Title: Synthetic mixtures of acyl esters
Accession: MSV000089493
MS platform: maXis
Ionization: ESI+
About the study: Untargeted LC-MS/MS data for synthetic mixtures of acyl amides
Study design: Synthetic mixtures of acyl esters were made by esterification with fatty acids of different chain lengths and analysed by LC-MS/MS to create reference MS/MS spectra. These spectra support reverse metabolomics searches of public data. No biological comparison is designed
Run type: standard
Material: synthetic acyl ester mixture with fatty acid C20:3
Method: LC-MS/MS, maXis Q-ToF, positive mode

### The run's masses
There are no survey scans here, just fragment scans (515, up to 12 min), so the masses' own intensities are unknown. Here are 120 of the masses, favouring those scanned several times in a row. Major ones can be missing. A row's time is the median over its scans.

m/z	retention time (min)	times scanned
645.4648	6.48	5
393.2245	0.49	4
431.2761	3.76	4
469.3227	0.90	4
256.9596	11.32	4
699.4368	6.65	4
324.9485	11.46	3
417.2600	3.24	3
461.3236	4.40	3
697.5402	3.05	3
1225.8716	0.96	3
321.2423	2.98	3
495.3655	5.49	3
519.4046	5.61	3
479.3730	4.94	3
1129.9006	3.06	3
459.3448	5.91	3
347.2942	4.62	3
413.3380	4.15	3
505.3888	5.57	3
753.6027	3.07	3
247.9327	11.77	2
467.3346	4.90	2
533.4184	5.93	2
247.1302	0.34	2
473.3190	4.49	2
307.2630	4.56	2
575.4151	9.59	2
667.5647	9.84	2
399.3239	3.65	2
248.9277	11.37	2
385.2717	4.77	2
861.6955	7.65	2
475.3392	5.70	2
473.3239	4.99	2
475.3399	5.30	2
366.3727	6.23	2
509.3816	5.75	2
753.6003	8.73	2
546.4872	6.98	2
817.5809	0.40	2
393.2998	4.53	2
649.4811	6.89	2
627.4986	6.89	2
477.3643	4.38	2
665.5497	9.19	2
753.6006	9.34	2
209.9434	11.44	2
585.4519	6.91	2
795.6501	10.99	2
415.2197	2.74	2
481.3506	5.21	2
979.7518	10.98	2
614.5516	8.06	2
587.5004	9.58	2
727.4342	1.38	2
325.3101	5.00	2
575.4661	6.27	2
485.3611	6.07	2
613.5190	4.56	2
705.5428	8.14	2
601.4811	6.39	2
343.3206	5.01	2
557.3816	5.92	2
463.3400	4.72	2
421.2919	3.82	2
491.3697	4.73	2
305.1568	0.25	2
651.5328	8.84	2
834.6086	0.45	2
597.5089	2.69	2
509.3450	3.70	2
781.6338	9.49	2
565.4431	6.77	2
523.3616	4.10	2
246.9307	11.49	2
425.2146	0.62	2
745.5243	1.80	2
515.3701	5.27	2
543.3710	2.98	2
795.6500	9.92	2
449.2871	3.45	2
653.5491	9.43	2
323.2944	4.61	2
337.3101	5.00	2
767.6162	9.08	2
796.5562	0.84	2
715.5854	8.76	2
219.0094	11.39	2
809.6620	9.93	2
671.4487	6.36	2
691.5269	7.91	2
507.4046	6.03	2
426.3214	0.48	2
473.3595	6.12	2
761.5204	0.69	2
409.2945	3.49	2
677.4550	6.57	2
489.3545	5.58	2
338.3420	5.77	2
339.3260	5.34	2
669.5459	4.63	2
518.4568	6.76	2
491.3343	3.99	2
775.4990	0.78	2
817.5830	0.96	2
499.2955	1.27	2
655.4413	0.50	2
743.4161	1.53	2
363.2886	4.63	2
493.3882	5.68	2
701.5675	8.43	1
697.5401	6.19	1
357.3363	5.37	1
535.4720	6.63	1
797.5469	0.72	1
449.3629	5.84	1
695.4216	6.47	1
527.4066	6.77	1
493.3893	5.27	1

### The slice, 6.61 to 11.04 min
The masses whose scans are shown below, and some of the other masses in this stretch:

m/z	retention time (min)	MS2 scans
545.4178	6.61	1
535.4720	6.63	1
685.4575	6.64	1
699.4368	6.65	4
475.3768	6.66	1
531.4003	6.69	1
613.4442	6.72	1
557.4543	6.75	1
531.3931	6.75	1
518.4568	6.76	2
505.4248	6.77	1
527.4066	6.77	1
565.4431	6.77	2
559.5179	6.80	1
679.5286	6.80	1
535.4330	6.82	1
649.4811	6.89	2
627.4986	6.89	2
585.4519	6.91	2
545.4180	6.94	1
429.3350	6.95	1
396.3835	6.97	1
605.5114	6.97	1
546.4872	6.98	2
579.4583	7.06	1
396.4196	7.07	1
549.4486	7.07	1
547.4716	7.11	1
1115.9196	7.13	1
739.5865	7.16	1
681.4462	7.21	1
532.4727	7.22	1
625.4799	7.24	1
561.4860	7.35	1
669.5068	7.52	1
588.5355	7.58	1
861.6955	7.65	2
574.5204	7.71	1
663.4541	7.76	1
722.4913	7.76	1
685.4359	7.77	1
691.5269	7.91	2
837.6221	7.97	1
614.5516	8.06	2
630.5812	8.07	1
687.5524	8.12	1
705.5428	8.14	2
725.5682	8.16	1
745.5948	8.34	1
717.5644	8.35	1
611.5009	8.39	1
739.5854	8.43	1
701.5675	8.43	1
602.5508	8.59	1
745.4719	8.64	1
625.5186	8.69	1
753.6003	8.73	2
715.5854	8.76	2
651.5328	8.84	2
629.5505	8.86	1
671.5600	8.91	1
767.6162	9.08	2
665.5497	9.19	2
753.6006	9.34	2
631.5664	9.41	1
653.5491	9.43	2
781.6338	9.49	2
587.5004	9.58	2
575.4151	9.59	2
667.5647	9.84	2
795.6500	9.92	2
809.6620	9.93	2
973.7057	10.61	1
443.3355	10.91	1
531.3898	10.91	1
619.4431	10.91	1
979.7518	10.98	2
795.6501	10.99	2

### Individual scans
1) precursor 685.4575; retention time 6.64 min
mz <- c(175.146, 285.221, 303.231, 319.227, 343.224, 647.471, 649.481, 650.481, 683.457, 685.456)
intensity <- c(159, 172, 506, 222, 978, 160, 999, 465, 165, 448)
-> Neutral losses: HCl to 649.481.

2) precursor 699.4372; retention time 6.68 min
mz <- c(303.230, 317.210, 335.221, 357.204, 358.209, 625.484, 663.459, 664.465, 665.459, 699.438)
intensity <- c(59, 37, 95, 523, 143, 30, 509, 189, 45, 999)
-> Neutral losses: HCl to 663.459.

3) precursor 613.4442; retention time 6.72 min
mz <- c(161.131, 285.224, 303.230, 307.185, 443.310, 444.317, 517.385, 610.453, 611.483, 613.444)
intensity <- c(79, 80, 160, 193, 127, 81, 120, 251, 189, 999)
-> Unassigned.

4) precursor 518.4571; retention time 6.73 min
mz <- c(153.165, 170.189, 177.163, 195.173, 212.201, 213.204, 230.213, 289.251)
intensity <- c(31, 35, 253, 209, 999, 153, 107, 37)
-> Composition C33H60NO3+; not identified further. Estimated probability 0.92.
Peak formulas, by exact mass:
177.163 = C13H21+
195.173 = C13H23O+
212.201 = C13H26NO+

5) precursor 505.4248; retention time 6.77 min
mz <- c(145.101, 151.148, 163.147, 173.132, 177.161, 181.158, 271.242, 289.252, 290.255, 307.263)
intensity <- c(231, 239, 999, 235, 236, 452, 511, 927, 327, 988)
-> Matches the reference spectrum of *OC(CCCCCCCCC)CC(=O)O with * = one 20:3 acyl chain: C32H56O4, ion [M+H]+.
Peak formulas, by exact mass:
151.148 = C11H19+
173.132 = C13H17+
181.158 = C12H21O+
271.242 = C20H31+
289.252 = C20H33O+
307.263 = C20H35O2+

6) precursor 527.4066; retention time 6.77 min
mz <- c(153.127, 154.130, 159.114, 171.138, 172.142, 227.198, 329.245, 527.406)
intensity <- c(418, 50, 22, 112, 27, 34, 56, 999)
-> Appears at about the same time as scan 5, and together they fit one molecule, C32H56O4, as [M+H]+ there and [M+Na]+ here. [M+Na]+ of C32H56O4; a weak lead is 3-[(8Z,11Z,14Z)-icosa-8,11,14-trienoyl]oxydodecanoic acid, CCCCCC=CCC=CCC=CCCCCCCC(=O)OC(CCCCCCCCC)CC(=O)O or something close to it. Another ion of the same compound would help confirm this. Estimated probability 0.51.
Peak formulas, by exact mass:
153.127 = C10H17O+
171.138 = C10H19O2+
329.245 = C20H34NaO2+
527.406 = C32H56NaO4+ (precursor)

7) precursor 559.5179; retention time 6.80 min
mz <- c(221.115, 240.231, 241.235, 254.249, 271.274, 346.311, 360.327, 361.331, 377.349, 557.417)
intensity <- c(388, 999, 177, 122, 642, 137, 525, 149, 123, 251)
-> Tentative formulas, best first: C36H67N2O2+ 0.17.

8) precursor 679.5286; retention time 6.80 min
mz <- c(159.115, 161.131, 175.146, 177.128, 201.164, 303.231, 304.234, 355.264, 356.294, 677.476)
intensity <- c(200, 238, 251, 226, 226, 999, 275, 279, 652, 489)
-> Ion formula probably C44H71O5+.

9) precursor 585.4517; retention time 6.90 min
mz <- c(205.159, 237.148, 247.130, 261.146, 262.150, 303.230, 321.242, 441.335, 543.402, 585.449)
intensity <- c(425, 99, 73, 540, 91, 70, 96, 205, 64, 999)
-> Ion formula probably C37H61O5+. Estimated probability 0.55.
Peak formulas, by exact mass:
205.159 = C14H21O+
237.148 = C14H21O3+
321.242 = C20H33O3+
441.335 = C29H45O3+
543.402 = C34H55O5+
585.449 = C37H61O5+ (precursor)

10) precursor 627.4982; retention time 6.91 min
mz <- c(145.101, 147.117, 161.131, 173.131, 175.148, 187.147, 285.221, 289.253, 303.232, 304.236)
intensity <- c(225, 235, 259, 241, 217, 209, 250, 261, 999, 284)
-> Ion formula probably C40H67O5+. Estimated probability 0.53.
Peak formulas, by exact mass:
175.148 = C13H19+
285.221 = C20H29O+
289.253 = C20H33O+
303.232 = C20H31O2+

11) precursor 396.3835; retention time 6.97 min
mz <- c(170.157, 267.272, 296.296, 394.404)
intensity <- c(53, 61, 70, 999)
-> Ion formula probably C25H50NO2+. Much of the strong signal is not assigned to this ion.

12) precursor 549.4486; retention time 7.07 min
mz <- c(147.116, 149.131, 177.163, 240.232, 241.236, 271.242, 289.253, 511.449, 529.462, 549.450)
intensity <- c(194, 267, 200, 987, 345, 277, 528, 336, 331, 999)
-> Ion formula probably C32H62NaO5+. Another ion of the same compound would help confirm this.

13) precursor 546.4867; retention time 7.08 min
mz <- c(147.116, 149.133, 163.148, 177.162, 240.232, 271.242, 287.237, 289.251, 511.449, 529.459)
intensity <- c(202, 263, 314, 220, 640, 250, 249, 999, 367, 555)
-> Tentative formulas, best first: C35H64NO3+ 0.70. Under C35H64NO3+: assigned ions: 529.459 C35H61O3+, 511.449 C35H59O2+, 289.251 C20H33O+, 287.237 C20H31O+, 271.242 C20H31+, 240.232 C15H30NO+. Neutral losses: NH3 to 529.459, H2O + NH3 to 511.449.

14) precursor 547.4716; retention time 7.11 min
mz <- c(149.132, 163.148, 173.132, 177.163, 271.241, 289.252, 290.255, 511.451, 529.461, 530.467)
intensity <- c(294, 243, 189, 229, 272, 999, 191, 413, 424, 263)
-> [M+H]+ of *OCCCCCCCCCCCCCCC(=O)O with * = one 20:3 acyl chain, C35H62O4; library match, given at the level the spectrum supports.
Peak formulas, by exact mass:
173.132 = C13H17+
177.163 = C13H21+
271.241 = C20H31+
289.252 = C20H33O+
511.451 = C35H59O2+
529.461 = C35H61O3+
530.467 = C35H62O3+•

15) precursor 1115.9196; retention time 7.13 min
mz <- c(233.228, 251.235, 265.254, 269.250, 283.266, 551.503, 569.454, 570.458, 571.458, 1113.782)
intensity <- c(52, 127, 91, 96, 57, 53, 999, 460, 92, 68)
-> Elutes with scan 14, and together they fit one molecule, C35H62O4, as [M+H]+ there and [2M+Na]+ here. The ion is then C70H124NaO8+.

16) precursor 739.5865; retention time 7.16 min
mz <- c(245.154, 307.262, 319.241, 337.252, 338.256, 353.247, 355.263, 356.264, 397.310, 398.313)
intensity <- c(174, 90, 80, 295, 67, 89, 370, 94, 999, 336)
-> C47H79O6+; most likely C47H78O6 as [M+H]+. No structure assigned. Estimated probability 0.72.
Peak formulas, by exact mass:
245.154 = C16H21O2+
307.262 = C20H35O2+
319.241 = C24H31+
337.252 = C24H33O+
353.247 = C24H33O2+
355.263 = C24H35O2+
397.310 = C27H41O2+

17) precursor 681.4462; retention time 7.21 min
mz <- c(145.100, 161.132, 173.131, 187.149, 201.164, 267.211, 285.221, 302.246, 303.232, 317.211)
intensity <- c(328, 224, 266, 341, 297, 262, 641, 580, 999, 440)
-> Unassigned.

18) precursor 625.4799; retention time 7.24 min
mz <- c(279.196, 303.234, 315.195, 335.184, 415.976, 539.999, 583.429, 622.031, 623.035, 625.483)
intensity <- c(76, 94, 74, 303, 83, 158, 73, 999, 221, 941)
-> Ion formula probably C38H66NaO5+. Another ion of the same compound would help confirm this. Much of the strong signal is not assigned to this ion.

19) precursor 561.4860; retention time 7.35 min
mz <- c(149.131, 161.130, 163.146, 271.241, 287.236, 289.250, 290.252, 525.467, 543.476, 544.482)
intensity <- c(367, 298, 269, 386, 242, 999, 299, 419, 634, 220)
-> Ion formula probably C36H65O4+.

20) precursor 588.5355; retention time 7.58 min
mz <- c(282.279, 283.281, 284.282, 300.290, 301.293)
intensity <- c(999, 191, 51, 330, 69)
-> Composition C38H70NO3+; not identified further. Estimated probability 0.96. Class: Sphingolipids.
Peak formulas, by exact mass:
282.279 = C18H36NO+
300.290 = C18H38NO2+

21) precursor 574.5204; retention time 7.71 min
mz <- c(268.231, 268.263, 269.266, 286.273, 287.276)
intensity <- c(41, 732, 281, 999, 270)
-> Composition C37H68NO3+; not identified further. Estimated probability 0.95.
Peak formulas, by exact mass:
268.263 = C17H34NO+
286.273 = C17H36NO2+

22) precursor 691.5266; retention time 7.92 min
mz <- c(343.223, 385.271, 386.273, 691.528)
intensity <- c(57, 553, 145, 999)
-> Ion formula probably C43H72NaO5+.
Peak formulas, by exact mass:
343.223 = C20H32NaO3+
691.528 = C43H72NaO5+ (precursor)

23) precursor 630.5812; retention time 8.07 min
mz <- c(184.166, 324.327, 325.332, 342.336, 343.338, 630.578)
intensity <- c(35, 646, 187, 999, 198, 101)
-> Tentative formulas, best first: C41H76NO3+ 0.69. Under C41H76NO3+: fragments: 342.336 C21H44NO2+, 324.327 C21H42NO+.

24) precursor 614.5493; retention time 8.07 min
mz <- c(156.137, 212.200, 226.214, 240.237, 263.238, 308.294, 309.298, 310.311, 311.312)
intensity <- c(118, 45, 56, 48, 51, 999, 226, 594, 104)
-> Ion formula probably C40H72NO3+. This scan alone may not settle the call. Estimated probability 0.64.
Peak formulas, by exact mass:
156.137 = C9H18NO+
212.200 = C13H26NO+
308.294 = C20H38NO+
310.311 = C20H40NO+

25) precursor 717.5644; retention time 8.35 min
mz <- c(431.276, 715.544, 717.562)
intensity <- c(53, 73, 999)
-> Ion formula probably C42H78NaO7+. Another ion of the same compound would help confirm this.

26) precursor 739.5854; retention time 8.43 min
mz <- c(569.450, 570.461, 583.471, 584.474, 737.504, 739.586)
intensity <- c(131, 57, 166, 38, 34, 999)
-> Ion formula probably C45H80NaO6+.

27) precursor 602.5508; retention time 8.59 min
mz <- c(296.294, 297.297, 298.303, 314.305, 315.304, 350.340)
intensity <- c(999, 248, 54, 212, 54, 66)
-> Ion formula probably C39H72NO3+. Estimated probability 0.65.
Peak formulas, by exact mass:
296.294 = C19H38NO+
314.305 = C19H40NO2+
315.304 = C23H39+
350.340 = C23H44NO+

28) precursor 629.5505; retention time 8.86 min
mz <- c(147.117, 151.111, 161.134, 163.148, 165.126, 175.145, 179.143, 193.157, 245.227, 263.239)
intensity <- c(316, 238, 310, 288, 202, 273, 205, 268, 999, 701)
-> Ion formula probably C41H73O4+.

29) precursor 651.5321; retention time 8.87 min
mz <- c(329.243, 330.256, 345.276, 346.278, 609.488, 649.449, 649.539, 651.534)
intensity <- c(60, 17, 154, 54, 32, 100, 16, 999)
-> Ion formula probably C41H72NaO4+. Another ion of the same compound would help confirm this.

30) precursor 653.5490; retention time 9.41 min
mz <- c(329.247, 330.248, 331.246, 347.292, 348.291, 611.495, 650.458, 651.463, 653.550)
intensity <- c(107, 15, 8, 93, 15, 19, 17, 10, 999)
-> [M+Na]+ of C41H74O4; a weak lead is CCCCCC=CCC=CCCCCC=CCCCCCCCC(=O)OC(CCCCCCCCCCCCCCC)C(=O)O or something close to it. Another ion of the same compound would help confirm this. Estimated probability 0.50.
Peak formulas, by exact mass:
329.247 = C22H33O2+
653.550 = C41H74NaO4+ (precursor)

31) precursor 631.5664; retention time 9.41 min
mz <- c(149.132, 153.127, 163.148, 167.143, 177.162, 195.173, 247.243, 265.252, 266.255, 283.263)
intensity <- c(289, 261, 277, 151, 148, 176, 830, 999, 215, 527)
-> Appears at about the same time as scan 30, and the two masses fit one molecule, C41H74O4, as [M+Na]+ there and [M+H]+ here. So this ion is probably C41H75O4+.
Peak formulas, by exact mass:
153.127 = C10H17O+
167.143 = C11H19O+
195.173 = C13H23O+
265.252 = C18H33O+
283.263 = C18H35O2+

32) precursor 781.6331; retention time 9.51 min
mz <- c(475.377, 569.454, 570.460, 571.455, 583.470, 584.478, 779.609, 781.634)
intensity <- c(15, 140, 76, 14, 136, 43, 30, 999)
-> Ion formula probably C50H85O6+.
Peak formulas, by exact mass:
475.377 = C30H51O4+
569.454 = C37H61O4+
583.470 = C38H63O4+
584.478 = C38H64O4+•
781.634 = C50H85O6+ (precursor)

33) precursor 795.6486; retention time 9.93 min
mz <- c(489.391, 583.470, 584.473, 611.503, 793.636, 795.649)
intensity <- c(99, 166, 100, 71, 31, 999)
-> Ion formula probably C51H87O6+.
Peak formulas, by exact mass:
489.391 = C31H53O4+
583.470 = C38H63O4+
611.503 = C40H67O4+
795.649 = C51H87O6+ (precursor)

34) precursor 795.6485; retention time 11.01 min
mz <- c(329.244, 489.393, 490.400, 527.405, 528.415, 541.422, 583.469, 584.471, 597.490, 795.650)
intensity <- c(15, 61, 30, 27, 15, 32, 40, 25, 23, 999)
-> Ion formula probably C51H87O6+.
Peak formulas, by exact mass:
489.393 = C31H53O4+
490.400 = C31H54O4+•
528.415 = C34H56O4+•
541.422 = C35H57O4+
583.469 = C38H63O4+
795.650 = C51H87O6+ (precursor)

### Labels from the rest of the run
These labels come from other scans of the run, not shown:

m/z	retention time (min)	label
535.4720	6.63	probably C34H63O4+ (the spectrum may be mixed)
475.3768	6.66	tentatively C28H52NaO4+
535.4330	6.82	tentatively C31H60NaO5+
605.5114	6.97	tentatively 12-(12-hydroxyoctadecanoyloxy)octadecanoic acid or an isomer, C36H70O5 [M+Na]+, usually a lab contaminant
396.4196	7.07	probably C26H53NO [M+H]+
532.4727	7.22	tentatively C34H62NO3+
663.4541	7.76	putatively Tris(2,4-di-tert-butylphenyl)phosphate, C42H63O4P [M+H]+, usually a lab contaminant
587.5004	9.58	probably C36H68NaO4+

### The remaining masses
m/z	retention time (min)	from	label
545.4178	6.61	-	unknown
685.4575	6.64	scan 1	unknown
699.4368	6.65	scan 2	unknown
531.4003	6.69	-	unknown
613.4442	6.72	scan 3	unknown
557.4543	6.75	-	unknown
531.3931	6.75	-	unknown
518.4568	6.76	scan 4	C33H60NO3+
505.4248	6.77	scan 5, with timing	probably [M+H]+ of the molecule that gives 527.4066 (C32H56O4)
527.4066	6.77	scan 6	tentatively 3-[(8Z,11Z,14Z)-icosa-8,11,14-trienoyl]oxydodecanoic acid or an isomer, C32H56O4 [M+Na]+
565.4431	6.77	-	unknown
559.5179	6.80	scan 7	unknown
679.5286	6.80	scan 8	tentatively C44H71O5+
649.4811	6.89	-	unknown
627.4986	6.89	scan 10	tentatively C40H67O5+
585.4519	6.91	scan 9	tentatively C37H61O5+
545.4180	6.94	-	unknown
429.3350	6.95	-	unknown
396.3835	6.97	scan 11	tentatively C25H50NO2+ (the spectrum may be mixed)
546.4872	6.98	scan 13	unknown
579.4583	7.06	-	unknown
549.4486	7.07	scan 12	tentatively C32H62NaO5+
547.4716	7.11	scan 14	probably C35H62O4 [M+H]+
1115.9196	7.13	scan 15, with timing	probably [2M+Na]+ of the molecule that gives 547.4716 (C35H62O4)
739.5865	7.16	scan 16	probably C47H78O6 [M+H]+
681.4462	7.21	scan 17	unknown
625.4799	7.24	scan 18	tentatively C38H66NaO5+ (the spectrum may be mixed)
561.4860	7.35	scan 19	tentatively C36H65O4+
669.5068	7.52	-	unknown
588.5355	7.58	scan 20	C38H70NO3+
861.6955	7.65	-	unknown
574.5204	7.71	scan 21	C37H68NO3+
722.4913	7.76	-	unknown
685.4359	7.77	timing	probably [M+Na]+ of the molecule that gives 663.4541 (putatively Tris(2,4-di-tert-butylphenyl)phosphate), usually a lab contaminant
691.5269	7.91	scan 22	tentatively C43H72NaO5+
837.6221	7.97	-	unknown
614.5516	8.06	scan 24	tentatively C40H72NO3+
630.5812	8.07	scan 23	unknown
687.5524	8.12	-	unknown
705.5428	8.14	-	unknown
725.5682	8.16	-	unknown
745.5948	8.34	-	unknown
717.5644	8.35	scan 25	tentatively C42H78NaO7+
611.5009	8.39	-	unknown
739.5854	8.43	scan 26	tentatively C45H80NaO6+
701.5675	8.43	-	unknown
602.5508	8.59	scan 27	tentatively C39H72NO3+
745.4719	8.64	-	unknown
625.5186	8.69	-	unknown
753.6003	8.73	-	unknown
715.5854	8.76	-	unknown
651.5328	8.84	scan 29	tentatively C41H72NaO4+
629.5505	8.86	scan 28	tentatively C41H73O4+
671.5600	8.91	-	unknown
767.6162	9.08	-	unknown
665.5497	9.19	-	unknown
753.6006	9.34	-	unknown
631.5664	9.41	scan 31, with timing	probably [M+H]+ of the molecule that gives 653.5491 (C41H74O4)
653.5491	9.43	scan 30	tentatively CCCCCC=CCC=CCCCCC=CCCCCCCCC(=O)OC(CCCCCCCCCCCCCCC)C(=O)O or an isomer, C41H74O4 [M+Na]+
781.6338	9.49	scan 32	tentatively C50H85O6+
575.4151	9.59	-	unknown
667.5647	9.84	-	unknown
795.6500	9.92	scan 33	tentatively C51H87O6+
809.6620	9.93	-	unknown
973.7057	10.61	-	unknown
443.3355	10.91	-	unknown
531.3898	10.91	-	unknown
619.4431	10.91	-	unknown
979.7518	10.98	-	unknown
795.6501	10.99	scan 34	tentatively C51H87O6+

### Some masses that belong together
- At 6.77 min, 2 masses probably come from one molecule, tentatively 3-[(8Z,11Z,14Z)-icosa-8,11,14-trienoyl]oxydodecanoic acid or an isomer (C32H56O4): 527.4066 [M+Na]+ and 505.4248 [M+H]+.
- At 7.11 min, 2 masses probably come from one molecule, C35H62O4: 547.4716 [M+H]+ and 1115.9196 [2M+Na]+.
- At 7.76 min, 2 masses probably come from one molecule, putatively Tris(2,4-di-tert-butylphenyl)phosphate (C42H63O4P), usually a lab contaminant: 663.4541 [M+H]+ and 685.4359 [M+Na]+.
- At 9.43 min, 2 masses probably come from one molecule, tentatively CCCCCC=CCC=CCCCCC=CCCCCCCCC(=O)OC(CCCCCCCCCCCCCCC)C(=O)O or an isomer (C41H74O4): 653.5491 [M+Na]+ and 631.5664 [M+H]+.